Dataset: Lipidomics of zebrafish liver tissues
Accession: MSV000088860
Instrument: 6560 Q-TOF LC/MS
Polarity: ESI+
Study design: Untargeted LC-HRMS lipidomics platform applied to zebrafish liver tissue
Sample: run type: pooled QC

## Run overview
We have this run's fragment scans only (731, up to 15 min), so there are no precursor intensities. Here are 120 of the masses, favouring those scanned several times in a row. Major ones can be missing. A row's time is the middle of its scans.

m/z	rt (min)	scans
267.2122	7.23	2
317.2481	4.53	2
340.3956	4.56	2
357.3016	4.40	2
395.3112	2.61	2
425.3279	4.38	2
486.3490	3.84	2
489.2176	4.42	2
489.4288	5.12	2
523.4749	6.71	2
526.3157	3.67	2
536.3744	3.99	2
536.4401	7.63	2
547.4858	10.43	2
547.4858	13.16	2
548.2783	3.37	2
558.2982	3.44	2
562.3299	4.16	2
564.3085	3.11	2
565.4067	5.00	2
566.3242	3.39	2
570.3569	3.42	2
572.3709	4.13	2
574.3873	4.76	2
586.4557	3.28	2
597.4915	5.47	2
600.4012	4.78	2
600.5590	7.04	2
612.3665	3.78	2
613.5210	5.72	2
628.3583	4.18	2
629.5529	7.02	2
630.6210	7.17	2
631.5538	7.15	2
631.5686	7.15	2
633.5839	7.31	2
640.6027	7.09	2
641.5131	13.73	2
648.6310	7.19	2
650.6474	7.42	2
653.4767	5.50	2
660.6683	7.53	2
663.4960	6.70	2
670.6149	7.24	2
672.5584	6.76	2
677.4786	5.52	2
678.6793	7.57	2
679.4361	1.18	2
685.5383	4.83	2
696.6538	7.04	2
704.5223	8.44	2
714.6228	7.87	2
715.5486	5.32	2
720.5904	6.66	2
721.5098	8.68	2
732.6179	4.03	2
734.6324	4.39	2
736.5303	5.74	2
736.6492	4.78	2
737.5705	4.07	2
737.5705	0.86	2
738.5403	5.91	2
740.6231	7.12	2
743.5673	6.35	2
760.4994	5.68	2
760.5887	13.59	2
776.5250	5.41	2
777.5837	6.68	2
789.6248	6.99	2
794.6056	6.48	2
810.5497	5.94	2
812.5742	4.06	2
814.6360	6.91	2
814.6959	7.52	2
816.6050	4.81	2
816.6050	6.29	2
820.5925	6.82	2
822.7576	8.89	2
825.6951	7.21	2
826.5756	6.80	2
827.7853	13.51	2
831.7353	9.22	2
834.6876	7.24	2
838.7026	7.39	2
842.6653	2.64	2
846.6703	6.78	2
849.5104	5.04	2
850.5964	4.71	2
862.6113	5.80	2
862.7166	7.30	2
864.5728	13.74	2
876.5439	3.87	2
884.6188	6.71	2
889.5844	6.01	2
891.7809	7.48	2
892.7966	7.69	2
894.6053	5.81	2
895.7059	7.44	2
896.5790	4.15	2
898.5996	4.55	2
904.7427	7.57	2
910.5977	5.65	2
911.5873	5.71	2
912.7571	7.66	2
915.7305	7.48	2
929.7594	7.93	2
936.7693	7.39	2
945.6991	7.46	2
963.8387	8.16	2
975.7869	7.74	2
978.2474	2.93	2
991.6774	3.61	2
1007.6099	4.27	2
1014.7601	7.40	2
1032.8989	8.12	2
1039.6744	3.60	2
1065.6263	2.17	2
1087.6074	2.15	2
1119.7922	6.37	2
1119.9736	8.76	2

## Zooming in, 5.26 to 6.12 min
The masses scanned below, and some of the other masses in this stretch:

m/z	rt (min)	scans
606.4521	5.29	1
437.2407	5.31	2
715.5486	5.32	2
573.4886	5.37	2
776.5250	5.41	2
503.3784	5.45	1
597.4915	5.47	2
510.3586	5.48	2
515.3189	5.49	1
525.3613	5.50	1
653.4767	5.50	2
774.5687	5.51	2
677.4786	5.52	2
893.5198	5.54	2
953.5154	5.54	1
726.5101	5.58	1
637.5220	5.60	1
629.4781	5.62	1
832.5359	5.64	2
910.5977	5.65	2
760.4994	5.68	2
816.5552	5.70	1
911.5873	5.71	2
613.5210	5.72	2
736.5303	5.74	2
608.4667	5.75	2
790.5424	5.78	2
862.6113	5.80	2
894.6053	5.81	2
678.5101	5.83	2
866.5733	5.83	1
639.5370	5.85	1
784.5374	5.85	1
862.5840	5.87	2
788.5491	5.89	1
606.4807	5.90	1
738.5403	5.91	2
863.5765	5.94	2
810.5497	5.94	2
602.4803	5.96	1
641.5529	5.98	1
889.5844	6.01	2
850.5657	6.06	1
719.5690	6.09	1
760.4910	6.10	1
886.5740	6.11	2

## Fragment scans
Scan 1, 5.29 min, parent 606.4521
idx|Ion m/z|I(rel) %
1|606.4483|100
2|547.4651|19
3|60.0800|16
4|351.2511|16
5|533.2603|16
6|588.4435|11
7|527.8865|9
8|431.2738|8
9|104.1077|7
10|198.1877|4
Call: Tentative composition C32H65NO7P+.

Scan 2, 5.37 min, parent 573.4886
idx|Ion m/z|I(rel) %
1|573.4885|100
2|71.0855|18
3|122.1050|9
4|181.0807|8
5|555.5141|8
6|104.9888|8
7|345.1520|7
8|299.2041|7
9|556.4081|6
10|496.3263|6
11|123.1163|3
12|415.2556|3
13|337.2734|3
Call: Tentative composition C37H65O4+. This scan alone may not settle the call.

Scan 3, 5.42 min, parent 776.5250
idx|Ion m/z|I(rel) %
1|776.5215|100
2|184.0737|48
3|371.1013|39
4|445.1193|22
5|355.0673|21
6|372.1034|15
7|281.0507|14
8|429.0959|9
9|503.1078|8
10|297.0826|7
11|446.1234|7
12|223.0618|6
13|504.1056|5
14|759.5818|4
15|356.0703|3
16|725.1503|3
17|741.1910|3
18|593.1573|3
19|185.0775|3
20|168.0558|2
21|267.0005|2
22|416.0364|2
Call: phosphatidylcholine; PC 36:7; C44H74NO8P; [M+H]+. Only the total of carbons and double bonds is known.
Peak formulas, by exact mass:
  184.0737 C5H15NO4P+
  223.0618 C14H9NO2+•
  776.5215 C44H75NO8P+ (precursor)

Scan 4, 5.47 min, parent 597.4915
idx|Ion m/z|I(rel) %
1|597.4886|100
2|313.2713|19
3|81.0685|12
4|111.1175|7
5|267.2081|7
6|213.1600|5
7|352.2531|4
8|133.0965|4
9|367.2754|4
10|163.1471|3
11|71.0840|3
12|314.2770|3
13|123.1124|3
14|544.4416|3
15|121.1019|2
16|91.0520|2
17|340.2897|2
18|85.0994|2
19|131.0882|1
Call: Tentative composition C39H65O4+. This scan alone may not settle the call.

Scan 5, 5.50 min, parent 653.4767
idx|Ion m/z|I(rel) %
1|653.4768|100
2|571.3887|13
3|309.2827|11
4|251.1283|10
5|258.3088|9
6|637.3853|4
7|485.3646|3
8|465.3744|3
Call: Tentative composition C39H66NaO6+. Another ion of the same compound would help confirm this.

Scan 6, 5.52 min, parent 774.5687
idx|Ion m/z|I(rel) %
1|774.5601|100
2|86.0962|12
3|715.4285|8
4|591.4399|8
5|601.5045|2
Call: Tentative composition C42H81NO9P+. This scan alone may not settle the call.
Peak formulas, by exact mass:
  86.0962 C5H12N+
  591.4399 C32H64O7P+
  774.5601 C42H81NO9P+ (precursor)

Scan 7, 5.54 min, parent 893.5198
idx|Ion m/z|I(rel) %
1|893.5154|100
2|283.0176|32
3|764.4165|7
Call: Likely the lipid PI 37:5 (C46H79O13P, [M+Na]+). This scan alone may not settle the call.
Peak formulas, by exact mass:
  283.0176 C6H13NaO9P+
  893.5154 C46H79NaO13P+ (precursor)

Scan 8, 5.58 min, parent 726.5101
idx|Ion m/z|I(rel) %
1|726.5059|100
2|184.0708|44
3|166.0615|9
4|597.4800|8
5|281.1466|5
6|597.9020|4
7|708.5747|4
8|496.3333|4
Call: Tentative composition C40H73NO8P+.

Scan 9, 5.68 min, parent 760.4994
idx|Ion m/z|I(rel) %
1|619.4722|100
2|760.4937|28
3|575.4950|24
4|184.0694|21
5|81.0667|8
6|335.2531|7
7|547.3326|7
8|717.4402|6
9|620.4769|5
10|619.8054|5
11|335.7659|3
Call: PE 38:8, C43H70NO8P, [M+H]+; phosphatidylethanolamine by its class-specific fragments.
Peak formulas, by exact mass:
  619.4722 C41H63O4+
  760.4937 C43H71NO8P+ (precursor)

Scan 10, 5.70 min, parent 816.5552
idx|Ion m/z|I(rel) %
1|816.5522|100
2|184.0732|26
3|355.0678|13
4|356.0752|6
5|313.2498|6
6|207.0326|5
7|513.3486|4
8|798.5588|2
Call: Tentative composition C47H79NO8P+. This scan alone may not settle the call.
Peak formulas, by exact mass:
  184.0732 C5H15NO4P+
  513.3486 C32H50O3P+
  816.5522 C47H79NO8P+ (precursor)

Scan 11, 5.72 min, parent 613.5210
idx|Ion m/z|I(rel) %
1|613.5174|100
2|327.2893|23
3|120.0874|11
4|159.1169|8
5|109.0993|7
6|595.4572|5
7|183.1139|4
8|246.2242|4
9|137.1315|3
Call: Tentative composition C40H69O4+. This scan alone may not settle the call.
Peak formulas, by exact mass:
  137.1315 C10H17+
  159.1169 C12H15+
  327.2893 C20H39O3+
  613.5174 C40H69O4+ (precursor)

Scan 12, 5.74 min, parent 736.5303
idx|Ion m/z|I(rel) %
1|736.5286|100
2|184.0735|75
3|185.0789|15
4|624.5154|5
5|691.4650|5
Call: Likely the lipid PC O-34:6 (C42H74NO7P, [M+H]+).
Peak formulas, by exact mass:
  184.0735 C5H15NO4P+
  691.4650 C40H68O7P+ (loss of C2H7N)
  736.5286 C42H75NO7P+ (precursor)

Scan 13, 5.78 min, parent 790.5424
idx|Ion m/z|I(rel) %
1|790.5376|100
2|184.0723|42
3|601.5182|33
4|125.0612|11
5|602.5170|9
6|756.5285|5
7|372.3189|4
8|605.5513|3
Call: Tentative composition C45H77NO8P+.
Peak formulas, by exact mass:
  184.0723 C5H15NO4P+
  601.5182 C39H69O4+
  605.5513 C39H73O4+
  790.5376 C45H77NO8P+ (precursor)

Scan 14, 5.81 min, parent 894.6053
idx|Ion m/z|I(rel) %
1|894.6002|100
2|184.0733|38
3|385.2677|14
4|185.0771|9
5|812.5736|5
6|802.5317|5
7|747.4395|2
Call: Tentative composition C51H86NNaO8P+.
Peak formulas, by exact mass:
  802.5317 C44H78NNaO8P+ (loss of C7H8)
  894.6002 C51H86NNaO8P+ (precursor)

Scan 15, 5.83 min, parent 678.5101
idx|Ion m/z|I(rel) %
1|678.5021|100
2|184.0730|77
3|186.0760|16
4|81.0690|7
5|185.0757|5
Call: [M+H]+ of PC 28:0, C36H72NO8P.
Peak formulas, by exact mass:
  81.0690 C6H9+
  184.0730 C5H15NO4P+
  678.5021 C36H73NO8P+ (precursor)

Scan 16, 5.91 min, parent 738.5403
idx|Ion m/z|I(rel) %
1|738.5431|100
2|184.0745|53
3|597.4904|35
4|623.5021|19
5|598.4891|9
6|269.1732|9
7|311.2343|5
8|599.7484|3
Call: Formula candidates: C42H78NO5P2+, score 0.08. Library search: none.

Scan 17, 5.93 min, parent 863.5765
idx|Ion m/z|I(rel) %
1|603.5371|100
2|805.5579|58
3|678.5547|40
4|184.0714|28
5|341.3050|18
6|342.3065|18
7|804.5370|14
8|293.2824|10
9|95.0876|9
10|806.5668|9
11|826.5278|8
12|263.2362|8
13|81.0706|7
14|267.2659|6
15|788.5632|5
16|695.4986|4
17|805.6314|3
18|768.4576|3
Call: Tentative composition C45H84O13P+. This scan alone may not settle the call.
Peak formulas, by exact mass:
  81.0706 C6H9+
  263.2362 C18H31O+
  293.2824 C20H37O+
  341.3050 C21H41O3+
  603.5371 C39H71O4+
  695.4986 C40H72O7P+
  805.5579 C43H82O11P+ (loss of C2H2O2)

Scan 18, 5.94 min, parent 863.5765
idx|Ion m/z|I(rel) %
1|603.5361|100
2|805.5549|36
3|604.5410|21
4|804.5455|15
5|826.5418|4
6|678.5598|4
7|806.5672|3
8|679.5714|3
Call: Ion C45H84O13P+, likely [M+H]+ of C45H83O13P; structure open. Likely class: Glycerophospholipids.
Peak formulas, by exact mass:
  603.5361 C39H71O4+
  804.5455 C43H81O11P+•
  805.5549 C43H82O11P+ (loss of C2H2O2)

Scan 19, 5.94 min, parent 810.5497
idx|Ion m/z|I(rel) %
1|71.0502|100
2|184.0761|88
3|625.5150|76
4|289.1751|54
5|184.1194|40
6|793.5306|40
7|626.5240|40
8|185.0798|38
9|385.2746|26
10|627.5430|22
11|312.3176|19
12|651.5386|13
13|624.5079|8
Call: Tentative composition C48H77NO7P+.

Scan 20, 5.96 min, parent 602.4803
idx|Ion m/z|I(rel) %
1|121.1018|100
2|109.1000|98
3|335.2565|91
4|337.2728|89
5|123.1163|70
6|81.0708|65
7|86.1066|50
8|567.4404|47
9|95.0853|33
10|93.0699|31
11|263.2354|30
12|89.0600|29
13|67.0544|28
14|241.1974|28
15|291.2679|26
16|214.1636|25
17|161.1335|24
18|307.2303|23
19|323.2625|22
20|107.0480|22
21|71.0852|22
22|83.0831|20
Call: Tentative composition C37H64NO5+. This scan alone may not settle the call.
Peak formulas, by exact mass:
  67.0544 C5H7+
  71.0852 C5H11+
  81.0708 C6H9+
  93.0699 C7H9+
  95.0853 C7H11+
  107.0480 C7H7O+
  109.1000 C8H13+
  121.1018 C9H13+
  123.1163 C9H15+
  263.2354 C18H31O+
  291.2679 C20H35O+
  307.2303 C22H29N+•
  323.2625 C23H33N+•
  335.2565 C21H35O3+
  337.2728 C21H37O3+
  567.4404 C37H59O4+ (loss of H2O + NH3)

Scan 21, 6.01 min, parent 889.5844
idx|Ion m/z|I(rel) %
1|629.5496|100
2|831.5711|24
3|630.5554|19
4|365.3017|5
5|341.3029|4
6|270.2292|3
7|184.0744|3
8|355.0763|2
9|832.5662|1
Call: Ion C47H86O13P+, likely [M+H]+ of C47H85O13P; structure open. Likely class: Glycerophospholipids.
Peak formulas, by exact mass:
  629.5496 C41H73O4+
  831.5711 C45H84O11P+ (loss of C2H2O2)

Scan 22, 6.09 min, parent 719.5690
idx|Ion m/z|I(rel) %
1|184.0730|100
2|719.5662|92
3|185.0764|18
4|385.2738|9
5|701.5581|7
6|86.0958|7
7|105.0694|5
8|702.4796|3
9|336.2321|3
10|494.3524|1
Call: Ion C39H80N2O7P+, likely [M+H]+ of C39H79N2O7P; structure open.
Peak formulas, by exact mass:
  86.0958 C5H12N+
  105.0694 C8H9+
  184.0730 C5H15NO4P+
  701.5581 C39H78N2O6P+ (loss of H2O)
  719.5662 C39H80N2O7P+ (precursor)

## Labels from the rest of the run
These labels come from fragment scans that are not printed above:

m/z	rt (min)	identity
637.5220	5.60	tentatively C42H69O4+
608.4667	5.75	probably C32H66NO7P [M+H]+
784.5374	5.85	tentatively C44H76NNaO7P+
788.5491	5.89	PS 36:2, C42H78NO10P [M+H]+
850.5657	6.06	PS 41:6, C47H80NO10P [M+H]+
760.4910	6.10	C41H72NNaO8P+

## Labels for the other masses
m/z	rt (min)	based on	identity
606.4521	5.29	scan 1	tentatively C32H65NO7P+
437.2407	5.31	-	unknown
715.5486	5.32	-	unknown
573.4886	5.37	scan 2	tentatively C37H65O4+
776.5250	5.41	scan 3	PC 36:7, C44H74NO8P [M+H]+
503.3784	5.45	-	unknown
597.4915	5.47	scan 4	tentatively C39H65O4+
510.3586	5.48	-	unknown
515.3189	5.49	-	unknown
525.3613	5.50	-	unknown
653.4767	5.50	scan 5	tentatively C39H66NaO6+
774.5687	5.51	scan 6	tentatively C42H81NO9P+
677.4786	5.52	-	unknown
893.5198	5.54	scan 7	likely PI 37:5, C46H79O13P [M+Na]+
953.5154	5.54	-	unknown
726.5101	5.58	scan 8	tentatively C40H73NO8P+
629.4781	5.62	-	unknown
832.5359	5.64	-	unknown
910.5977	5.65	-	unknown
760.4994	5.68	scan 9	PE 38:8, C43H70NO8P [M+H]+
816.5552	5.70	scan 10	tentatively C47H79NO8P+
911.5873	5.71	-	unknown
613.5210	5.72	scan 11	tentatively C40H69O4+
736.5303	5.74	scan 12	likely PC O-34:6, C42H74NO7P [M+H]+
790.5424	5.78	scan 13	tentatively C45H77NO8P+
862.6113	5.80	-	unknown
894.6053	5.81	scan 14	tentatively C51H86NNaO8P+
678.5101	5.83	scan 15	PC 28:0, C36H72NO8P [M+H]+
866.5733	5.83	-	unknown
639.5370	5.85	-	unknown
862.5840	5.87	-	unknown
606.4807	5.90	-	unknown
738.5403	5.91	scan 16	unknown
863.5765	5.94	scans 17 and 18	probably C45H83O13P [M+H]+
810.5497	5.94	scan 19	tentatively C48H77NO7P+
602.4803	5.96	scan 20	tentatively C37H64NO5+
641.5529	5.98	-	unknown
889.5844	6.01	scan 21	probably C47H85O13P [M+H]+
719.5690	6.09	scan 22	probably C39H79N2O7P [M+H]+
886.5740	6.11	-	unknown